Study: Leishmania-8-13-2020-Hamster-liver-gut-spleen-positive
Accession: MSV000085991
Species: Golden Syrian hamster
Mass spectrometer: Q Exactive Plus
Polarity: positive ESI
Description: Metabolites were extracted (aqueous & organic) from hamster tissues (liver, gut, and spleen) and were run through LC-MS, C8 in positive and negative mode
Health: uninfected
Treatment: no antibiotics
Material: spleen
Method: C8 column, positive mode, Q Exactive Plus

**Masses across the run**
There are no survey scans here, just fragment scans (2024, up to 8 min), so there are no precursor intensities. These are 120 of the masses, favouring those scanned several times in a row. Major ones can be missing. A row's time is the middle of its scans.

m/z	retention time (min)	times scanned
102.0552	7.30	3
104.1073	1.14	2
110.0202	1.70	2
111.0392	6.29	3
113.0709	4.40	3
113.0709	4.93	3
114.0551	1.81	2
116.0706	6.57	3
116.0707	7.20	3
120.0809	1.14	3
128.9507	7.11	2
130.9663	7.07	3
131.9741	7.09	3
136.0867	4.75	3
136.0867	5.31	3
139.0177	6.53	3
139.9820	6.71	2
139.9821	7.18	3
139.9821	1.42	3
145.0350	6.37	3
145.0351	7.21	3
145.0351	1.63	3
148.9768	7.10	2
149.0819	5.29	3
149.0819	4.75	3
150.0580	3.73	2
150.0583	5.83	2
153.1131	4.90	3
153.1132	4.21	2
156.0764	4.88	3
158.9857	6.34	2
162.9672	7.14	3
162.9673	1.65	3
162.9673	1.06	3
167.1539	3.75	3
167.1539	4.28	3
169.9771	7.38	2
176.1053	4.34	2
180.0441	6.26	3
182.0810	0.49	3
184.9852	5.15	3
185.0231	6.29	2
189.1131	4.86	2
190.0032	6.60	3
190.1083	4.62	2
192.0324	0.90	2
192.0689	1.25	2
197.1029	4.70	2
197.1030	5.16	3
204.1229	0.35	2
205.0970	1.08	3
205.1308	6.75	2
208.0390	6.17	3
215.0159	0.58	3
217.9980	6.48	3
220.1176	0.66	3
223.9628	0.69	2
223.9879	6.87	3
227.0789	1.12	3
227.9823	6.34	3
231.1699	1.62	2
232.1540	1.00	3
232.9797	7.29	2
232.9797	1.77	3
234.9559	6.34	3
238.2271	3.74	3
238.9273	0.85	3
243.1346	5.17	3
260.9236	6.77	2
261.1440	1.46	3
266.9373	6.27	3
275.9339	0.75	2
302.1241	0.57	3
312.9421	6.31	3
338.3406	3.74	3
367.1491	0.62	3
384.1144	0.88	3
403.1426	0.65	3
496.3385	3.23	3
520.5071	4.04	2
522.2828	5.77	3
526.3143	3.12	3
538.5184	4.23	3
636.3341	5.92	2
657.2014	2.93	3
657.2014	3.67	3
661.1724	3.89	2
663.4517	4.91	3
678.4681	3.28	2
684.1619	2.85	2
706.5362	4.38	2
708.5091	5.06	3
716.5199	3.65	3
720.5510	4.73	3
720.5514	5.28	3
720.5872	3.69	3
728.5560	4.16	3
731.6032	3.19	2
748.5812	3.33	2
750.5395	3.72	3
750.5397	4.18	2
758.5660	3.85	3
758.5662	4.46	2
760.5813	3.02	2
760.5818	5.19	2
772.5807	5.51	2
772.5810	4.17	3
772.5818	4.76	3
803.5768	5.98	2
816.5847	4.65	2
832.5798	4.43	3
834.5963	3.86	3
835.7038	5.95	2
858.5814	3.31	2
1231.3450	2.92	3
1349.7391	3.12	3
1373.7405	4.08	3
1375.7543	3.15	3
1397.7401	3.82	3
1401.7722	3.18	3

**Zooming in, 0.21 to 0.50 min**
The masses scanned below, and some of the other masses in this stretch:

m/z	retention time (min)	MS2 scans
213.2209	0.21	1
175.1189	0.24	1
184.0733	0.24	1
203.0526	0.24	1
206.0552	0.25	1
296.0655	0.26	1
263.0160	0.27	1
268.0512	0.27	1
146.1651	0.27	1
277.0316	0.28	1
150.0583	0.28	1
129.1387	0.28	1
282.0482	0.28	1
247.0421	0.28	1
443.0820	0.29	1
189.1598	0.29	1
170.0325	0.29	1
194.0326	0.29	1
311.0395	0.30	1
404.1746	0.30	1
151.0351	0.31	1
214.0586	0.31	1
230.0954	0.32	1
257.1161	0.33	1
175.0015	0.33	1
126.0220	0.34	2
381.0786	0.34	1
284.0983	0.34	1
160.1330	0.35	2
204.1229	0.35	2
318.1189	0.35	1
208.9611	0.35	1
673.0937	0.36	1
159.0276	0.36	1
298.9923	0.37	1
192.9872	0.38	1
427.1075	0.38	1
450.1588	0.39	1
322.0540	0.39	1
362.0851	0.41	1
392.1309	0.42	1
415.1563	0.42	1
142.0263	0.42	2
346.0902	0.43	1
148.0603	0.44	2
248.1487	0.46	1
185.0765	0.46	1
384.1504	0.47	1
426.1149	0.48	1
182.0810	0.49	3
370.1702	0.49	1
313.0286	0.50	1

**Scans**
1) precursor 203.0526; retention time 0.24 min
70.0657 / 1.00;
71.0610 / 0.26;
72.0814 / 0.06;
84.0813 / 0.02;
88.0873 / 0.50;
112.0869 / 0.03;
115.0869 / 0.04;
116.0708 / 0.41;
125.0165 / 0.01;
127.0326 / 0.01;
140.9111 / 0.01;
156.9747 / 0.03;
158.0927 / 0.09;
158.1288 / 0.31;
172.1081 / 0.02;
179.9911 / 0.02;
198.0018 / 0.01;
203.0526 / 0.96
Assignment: By mass alone: 71.0610 C3H7N2+.

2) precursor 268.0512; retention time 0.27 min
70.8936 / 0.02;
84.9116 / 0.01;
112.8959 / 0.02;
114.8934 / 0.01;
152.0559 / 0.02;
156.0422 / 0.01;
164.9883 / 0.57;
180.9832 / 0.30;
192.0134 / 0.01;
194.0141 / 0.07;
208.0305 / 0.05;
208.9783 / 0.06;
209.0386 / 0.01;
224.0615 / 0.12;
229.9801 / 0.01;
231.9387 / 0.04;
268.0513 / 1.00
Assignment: [M+K]+ of C9H15N3O2S, probably Ergothioneine, C[N+](C)(C)C(Cc1cnc([S-])[nH]1)C(=O)O. Likely class: Carboxylic acids and derivatives. This ion alone may not settle the call.
Peak formulas, by exact mass:
- m/z 268.0513 precursor
- m/z 224.0615 C8H15KN3S+ loss of CO2
- m/z 208.9783 C6H6KN2O2S+ (piece *C(Cc1cnc([S-])[nH]1)C(=O)O)
- m/z 208.0305 C7H11KN3S+ loss of C2H4O2
- m/z 180.9832 C5H6KN2OS+ loss of C4H9NO
- m/z 164.9883 C5H6KN2S+

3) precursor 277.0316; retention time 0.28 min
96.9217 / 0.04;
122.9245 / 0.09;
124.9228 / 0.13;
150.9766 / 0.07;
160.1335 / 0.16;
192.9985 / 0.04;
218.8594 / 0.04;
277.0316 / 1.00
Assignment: Likely inorganic or metal-containing ion. This scan alone may not settle the call.

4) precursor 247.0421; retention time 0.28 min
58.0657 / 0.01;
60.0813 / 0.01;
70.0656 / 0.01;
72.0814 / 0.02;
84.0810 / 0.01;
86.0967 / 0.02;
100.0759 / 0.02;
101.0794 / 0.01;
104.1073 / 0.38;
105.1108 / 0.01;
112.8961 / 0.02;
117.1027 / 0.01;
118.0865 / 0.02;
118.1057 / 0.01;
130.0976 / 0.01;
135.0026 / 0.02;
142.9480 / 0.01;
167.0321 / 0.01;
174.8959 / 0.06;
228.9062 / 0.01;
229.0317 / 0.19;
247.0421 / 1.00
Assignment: Ion formula C7H12NaO8+; adduct and structure open. This scan alone may not settle the call.

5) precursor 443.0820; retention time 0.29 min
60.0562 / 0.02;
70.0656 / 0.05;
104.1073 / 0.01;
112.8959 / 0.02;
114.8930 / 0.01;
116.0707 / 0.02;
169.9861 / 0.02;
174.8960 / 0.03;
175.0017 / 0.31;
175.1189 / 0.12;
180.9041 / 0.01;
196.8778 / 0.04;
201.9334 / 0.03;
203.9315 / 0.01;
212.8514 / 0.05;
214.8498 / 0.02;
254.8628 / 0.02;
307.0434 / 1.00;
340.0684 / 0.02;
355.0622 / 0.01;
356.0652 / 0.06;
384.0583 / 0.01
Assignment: By mass alone: 70.0656 C4H8N+.

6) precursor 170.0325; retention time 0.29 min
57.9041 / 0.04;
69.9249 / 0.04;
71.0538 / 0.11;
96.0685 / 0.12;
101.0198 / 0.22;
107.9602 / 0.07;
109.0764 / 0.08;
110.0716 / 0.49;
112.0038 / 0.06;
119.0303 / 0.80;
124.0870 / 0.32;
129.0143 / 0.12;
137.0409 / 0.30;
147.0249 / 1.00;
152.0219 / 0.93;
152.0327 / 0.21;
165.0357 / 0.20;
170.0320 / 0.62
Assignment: Best ion formula, uncertain: C4H9KN3O2+. This ion alone may not settle the call.

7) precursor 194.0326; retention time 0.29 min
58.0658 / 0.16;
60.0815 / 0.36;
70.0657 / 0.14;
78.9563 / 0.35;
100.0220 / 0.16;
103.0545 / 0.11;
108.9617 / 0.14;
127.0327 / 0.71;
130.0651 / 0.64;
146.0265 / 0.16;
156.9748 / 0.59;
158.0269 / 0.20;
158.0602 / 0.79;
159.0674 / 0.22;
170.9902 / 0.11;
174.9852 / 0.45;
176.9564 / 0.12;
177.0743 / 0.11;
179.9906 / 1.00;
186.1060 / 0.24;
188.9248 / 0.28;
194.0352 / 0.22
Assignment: Best ion formula, uncertain: C6H9KN3O2+. This ion alone may not settle the call. Some main peaks are unassigned, so the spectrum may be mixed.

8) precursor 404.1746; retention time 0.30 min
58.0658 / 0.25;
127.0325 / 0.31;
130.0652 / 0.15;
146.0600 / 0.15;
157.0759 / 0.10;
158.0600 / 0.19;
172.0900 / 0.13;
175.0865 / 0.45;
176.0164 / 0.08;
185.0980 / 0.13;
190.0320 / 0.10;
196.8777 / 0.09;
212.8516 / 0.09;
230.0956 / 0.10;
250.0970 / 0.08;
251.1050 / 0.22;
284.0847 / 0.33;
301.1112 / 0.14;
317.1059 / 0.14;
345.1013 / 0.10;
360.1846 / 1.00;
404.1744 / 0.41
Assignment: By mass alone: 157.0759 C10H9N2+, 130.0652 C9H8N+, 58.0658 C3H8N+. Formula candidates: C19H26N5O3S+ 0.18.

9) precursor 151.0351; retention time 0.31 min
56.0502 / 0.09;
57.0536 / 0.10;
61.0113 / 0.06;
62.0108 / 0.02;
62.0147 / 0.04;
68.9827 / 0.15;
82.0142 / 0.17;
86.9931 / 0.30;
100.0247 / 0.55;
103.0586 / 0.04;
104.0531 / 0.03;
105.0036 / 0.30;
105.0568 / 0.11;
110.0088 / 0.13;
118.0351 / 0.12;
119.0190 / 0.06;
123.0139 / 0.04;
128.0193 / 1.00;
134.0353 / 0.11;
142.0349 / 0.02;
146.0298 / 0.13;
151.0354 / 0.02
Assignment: Probably not a sample metabolite as such: magnesium adduct ion, MgC5H7N2O2+.

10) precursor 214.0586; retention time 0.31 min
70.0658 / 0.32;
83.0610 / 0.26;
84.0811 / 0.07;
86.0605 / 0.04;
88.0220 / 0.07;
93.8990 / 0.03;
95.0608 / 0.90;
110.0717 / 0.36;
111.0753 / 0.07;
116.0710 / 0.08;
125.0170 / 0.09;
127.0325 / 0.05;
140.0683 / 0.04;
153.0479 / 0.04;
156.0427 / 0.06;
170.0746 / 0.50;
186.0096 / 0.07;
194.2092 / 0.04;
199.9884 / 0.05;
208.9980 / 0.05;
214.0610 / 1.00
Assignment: By mass alone: 95.0608 C5H7N2+, 83.0610 C4H7N2+.

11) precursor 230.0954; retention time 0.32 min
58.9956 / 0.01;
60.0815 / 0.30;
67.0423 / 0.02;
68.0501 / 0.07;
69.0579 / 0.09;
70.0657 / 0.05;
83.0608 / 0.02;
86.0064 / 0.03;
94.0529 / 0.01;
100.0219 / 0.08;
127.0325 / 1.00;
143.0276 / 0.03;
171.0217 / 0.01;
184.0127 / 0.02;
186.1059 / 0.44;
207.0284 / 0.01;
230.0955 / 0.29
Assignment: Comes out with scan 2, and the two masses fit one molecule, C9H15N3O2S, as [M+K]+ there and [M+H]+ here. Level 2: Ergothioneine | C9H15N3O2S | [M+H]+ | C[N+](C)(C)C(Cc1c[nH]c(=S)[nH]1)C(=O)[O-]. Belongs to Organic acids and derivatives / Carboxylic acids and derivatives.
Peak formulas, by exact mass:
- m/z 230.0955 precursor
- m/z 186.1059 C8H16N3S+ loss of CO2
- m/z 143.0276 C5H7N2OS+ loss of C4H9NO
- m/z 127.0325 C5H7N2S+
- m/z 100.0219 C4H6NS+
- m/z 86.0064 C3H4NS+
- m/z 83.0608 C4H7N2+
- m/z 68.0501 C4H6N+
- m/z 60.0815 C3H10N+ protonated trimethylamine

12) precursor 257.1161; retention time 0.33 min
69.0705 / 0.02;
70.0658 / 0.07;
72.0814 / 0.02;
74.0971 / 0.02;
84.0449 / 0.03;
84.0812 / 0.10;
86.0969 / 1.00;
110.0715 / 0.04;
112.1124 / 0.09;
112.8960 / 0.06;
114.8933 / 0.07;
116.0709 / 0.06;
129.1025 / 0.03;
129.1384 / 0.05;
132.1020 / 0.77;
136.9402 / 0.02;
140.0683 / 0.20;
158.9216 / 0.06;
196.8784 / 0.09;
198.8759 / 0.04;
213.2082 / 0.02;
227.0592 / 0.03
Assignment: By mass alone: 112.1124 C7H14N+, 86.0969 C5H12N+, 84.0812 C5H10N+, 70.0658 C4H8N+. Possible markers: 86.0969 (leucine or isoleucine immonium).

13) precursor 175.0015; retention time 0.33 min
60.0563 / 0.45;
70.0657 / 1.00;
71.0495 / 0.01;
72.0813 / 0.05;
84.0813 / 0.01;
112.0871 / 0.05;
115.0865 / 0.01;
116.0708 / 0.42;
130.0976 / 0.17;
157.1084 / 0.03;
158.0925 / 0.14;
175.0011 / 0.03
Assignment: Unknown.

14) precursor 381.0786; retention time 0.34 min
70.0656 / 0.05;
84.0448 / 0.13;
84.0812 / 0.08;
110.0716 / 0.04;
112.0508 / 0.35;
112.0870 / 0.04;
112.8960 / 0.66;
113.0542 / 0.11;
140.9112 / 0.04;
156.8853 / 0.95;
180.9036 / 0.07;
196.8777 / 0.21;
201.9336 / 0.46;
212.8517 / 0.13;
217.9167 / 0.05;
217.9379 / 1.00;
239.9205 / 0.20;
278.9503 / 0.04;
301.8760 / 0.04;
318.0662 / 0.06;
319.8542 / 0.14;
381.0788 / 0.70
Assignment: By mass alone: 112.0508 C4H6N3O+, 84.0812 C5H10N+, 84.0448 C4H6NO+.

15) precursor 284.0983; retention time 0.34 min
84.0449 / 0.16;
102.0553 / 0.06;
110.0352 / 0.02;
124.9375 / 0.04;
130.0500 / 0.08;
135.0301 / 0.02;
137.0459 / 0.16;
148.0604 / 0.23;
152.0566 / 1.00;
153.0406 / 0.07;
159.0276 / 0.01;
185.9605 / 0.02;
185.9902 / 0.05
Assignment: [M+H]+ of C10H13N5O5; best candidate, uncertain: Guanosine, Nc1nc2c(ncn2C2OC(CO)C(O)C2O)c(=O)[nH]1.
Peak formulas, by exact mass:
- m/z 153.0406 C5H5N4O2+
- m/z 152.0566 C5H6N5O+
- m/z 148.0604 C5H10NO4+
- m/z 137.0459 C5H5N4O+
- m/z 130.0500 C5H8NO3+
- m/z 102.0553 C4H8NO2+
- m/z 84.0449 C4H6NO+
Candidates for C10H13N5O5 [M+H]+, with the chance of each:
- Guanosine, Nc1nc2c(ncn2C2OC(CO)C(O)C2O)c(=O)[nH]1 0.70
- something else 0.30

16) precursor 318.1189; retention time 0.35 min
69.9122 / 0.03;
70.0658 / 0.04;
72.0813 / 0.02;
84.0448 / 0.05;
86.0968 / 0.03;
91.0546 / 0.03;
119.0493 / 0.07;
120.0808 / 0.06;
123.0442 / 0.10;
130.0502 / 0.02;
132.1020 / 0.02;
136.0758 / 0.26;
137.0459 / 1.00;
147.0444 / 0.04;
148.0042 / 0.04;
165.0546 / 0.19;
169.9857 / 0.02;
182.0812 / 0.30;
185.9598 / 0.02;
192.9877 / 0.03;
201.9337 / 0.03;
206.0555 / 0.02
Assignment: By mass alone: 120.0808 C8H10N+, 84.0448 C4H6NO+. Formula candidates: C14H24NO3S2+ 0.25.

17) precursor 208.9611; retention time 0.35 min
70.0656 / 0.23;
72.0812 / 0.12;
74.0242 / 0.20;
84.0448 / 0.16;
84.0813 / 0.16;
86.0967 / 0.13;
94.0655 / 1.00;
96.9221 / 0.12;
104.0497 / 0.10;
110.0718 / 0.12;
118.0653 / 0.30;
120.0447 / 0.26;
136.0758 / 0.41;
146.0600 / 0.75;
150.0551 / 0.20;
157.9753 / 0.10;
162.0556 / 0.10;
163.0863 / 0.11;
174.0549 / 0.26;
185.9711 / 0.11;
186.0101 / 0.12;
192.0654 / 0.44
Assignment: Unknown.

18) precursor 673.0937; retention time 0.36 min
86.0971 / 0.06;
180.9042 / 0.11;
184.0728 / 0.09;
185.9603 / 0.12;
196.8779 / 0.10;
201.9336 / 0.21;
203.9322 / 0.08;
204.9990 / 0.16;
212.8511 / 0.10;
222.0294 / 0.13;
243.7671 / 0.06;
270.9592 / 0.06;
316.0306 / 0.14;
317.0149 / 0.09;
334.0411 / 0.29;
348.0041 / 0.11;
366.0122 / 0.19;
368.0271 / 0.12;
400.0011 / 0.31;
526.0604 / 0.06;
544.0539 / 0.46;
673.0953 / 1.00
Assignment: Neutral losses: C5H7NO3 to 544.0539. By mass alone: 86.0971 C5H12N+.

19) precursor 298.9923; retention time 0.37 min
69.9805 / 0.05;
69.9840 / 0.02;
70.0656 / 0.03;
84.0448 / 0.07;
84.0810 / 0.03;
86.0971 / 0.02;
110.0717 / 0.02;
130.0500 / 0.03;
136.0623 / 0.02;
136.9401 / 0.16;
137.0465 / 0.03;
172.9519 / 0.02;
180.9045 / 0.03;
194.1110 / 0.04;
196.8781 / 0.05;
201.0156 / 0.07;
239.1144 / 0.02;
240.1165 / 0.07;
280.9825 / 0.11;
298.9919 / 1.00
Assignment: Neutral losses: H2O to 280.9825, H3PO4 to 201.0156, C6H10O5 to 136.9401. By mass alone: 86.0971 C5H12N+, 84.0810 C5H10N+, 84.0448 C4H6NO+, 70.0656 C4H8N+. Possible markers: 84.0810 (lysine or pipecolate immonium), 84.0448 (glutamate or glutamine fragment), 70.0656 (proline immonium).

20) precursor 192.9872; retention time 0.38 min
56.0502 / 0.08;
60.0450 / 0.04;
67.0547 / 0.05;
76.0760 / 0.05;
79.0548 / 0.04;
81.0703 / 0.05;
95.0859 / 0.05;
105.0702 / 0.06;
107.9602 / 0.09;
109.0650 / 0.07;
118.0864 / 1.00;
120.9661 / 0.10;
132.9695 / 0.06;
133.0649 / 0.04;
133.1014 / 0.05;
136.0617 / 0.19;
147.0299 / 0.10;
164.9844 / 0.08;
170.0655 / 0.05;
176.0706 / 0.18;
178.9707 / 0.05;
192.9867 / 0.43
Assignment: Unknown.

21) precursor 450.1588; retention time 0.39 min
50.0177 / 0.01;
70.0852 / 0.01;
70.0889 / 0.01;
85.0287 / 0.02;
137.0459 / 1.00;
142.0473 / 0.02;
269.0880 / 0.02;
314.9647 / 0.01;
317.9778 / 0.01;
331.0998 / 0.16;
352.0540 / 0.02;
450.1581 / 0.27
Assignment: Best ion formula, uncertain: C16H29NNaO12+. This ion alone may not settle the call.
Peak formulas, by exact mass:
- m/z 450.1581 precursor
- m/z 331.0998 C12H20NaO9+

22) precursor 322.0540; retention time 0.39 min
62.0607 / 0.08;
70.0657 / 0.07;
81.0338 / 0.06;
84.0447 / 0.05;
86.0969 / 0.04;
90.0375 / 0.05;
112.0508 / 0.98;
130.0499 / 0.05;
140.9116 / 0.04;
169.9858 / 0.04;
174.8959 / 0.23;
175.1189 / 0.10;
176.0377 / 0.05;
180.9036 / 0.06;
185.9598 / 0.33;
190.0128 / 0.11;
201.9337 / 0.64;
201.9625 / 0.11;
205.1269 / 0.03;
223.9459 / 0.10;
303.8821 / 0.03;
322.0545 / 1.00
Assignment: Comes out with scan 15, and the two masses fit one molecule, C10H13N5O5, as [M+H]+ there and [M+K]+ here. Going by this scan only: Neutral losses: C5H8O4 to 190.0128. By mass alone: 130.0499 C5H8NO3+, 112.0508 C4H6N3O+, 84.0447 C4H6NO+, 81.0338 C5H5O+, 70.0657 C4H8N+, 62.0607 C2H8NO+.

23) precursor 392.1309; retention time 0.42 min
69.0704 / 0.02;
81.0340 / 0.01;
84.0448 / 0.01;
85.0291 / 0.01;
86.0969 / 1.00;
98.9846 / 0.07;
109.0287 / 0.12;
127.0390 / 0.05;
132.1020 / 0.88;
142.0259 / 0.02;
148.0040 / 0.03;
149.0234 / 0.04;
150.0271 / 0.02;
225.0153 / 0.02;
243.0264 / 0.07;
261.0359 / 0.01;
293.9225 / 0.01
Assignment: By mass alone: 86.0969 C5H12N+. Possible markers: 86.0969 (leucine or isoleucine immonium). Formula candidates: C17H23NNaO8+ 0.38.

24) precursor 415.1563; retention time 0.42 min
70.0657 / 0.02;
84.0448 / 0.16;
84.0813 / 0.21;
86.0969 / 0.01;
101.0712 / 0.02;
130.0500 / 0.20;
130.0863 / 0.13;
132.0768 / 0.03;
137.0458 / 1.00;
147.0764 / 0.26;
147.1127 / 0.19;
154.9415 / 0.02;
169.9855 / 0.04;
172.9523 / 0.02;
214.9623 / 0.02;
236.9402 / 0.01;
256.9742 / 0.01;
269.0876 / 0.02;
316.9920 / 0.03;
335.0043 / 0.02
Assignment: By mass alone: 147.1127 C6H15N2O2+, 147.0764 C5H11N2O3+, 130.0500 C5H8NO3+, 84.0813 C5H10N+, 84.0448 C4H6NO+. Possible markers: 84.0813 (lysine or pipecolate immonium), 84.0448 (glutamate or glutamine fragment). Formula candidates: C15H23N6O8+ 0.23.

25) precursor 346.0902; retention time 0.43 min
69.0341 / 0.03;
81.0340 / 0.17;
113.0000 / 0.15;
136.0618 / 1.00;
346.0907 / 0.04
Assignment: Tentatively COP(=O)(O)OC1CC(n2cnc3c(N)ncnc32)OC1CO or a related isomer (C11H16N5O6P, [M+H]+).
Peak formulas, by exact mass:
- m/z 346.0907 precursor
- m/z 113.0000 CH6O4P+
- m/z 81.0340 C5H5O+
Candidates for C11H16N5O6P [M+H]+, with the chance of each:
- COP(=O)(O)OC1CC(n2cnc3c(N)ncnc32)OC1CO 0.41
- COP(=O)(O)OCC1OC(n2cnc3c(N)ncnc32)CC1O 0.06
- something else 0.53

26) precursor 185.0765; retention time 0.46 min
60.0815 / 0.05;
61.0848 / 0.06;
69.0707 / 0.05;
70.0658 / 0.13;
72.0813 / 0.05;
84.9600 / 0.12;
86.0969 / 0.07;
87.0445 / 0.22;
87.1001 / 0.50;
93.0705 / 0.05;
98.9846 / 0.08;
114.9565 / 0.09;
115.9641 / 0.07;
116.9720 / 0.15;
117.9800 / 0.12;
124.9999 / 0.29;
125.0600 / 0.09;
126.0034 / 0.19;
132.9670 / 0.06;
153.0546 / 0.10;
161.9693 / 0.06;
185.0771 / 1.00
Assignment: Ion formula C5H15NO4P+; adduct and structure open. The selected precursor is its M+1 isotope peak.

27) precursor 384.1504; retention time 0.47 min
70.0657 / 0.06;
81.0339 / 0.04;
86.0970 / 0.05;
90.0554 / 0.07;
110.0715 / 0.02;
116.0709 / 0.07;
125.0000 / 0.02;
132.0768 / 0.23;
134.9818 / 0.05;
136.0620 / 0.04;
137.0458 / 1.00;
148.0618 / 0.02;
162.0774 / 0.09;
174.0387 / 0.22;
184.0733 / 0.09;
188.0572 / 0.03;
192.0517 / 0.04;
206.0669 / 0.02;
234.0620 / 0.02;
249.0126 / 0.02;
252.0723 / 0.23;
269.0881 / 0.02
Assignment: By mass alone: 116.0709 C5H10NO2+, 90.0554 C3H8NO2+, 70.0657 C4H8N+.

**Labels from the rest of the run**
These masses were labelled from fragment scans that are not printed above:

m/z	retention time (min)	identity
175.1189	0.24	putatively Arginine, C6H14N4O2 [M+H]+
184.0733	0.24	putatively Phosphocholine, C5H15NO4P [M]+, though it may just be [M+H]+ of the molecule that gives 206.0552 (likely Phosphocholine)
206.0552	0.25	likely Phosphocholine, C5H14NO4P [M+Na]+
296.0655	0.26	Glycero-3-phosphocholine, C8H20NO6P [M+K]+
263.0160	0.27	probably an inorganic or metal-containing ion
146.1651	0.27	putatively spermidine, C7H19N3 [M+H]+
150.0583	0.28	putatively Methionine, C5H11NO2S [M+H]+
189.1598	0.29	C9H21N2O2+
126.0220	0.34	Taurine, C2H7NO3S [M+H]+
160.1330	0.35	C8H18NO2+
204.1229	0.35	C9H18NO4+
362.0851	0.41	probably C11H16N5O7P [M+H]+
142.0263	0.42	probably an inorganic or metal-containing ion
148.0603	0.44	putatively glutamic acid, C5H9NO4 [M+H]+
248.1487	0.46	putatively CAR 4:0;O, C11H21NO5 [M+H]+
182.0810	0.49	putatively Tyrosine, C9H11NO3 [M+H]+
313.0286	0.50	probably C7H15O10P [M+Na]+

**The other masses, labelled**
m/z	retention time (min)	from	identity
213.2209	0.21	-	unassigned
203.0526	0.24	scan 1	unassigned
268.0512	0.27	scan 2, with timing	probably [M+K]+ of the molecule that gives 230.0954 (putatively Ergothioneine)
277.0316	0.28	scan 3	probably an inorganic or metal-containing ion
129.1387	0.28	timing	probably [M+H-NH3]+ of the molecule that gives 146.1651 (putatively spermidine)
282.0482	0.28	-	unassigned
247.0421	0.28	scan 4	probably C7H12NaO8+
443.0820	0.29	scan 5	unassigned
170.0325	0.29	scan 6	tentatively C4H9KN3O2+
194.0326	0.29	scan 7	tentatively C6H9KN3O2+ (the spectrum may be mixed)
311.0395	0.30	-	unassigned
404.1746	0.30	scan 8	unassigned
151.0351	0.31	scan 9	probably a magnesium adduct ion
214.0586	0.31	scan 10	unassigned
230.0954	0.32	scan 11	putatively Ergothioneine, C9H15N3O2S [M+H]+
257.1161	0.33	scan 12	unassigned
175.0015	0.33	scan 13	unassigned
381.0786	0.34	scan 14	unassigned
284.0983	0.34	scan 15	tentatively Guanosine, C10H13N5O5 [M+H]+
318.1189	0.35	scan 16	unassigned
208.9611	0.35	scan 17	unassigned
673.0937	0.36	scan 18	unassigned
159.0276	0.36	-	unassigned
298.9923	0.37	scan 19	unassigned
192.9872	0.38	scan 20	unassigned
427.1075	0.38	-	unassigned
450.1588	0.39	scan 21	tentatively C16H29NNaO12+
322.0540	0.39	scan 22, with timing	probably [M+K]+ of the molecule that gives 284.0983 (tentatively Guanosine)
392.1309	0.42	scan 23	unassigned
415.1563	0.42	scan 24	unassigned
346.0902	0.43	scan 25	tentatively COP(=O)(O)OC1CC(n2cnc3c(N)ncnc32)OC1CO or an isomer, C11H16N5O6P [M+H]+
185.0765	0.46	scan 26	perhaps an isotope peak of C5H15NO4P+
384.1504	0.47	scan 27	unassigned
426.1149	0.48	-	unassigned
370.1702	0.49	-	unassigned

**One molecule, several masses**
- At 0.27 min, 2 masses probably come from one molecule, putatively spermidine (C7H19N3): 146.1651 [M+H]+ and 129.1387 [M+H-NH3]+.
- At 0.32 min, 2 masses probably come from one molecule, putatively Ergothioneine (C9H15N3O2S): 230.0954 [M+H]+ and 268.0512 [M+K]+.
- At 0.34 min, 2 masses probably come from one molecule, tentatively Guanosine (C10H13N5O5): 284.0983 [M+H]+ and 322.0540 [M+K]+.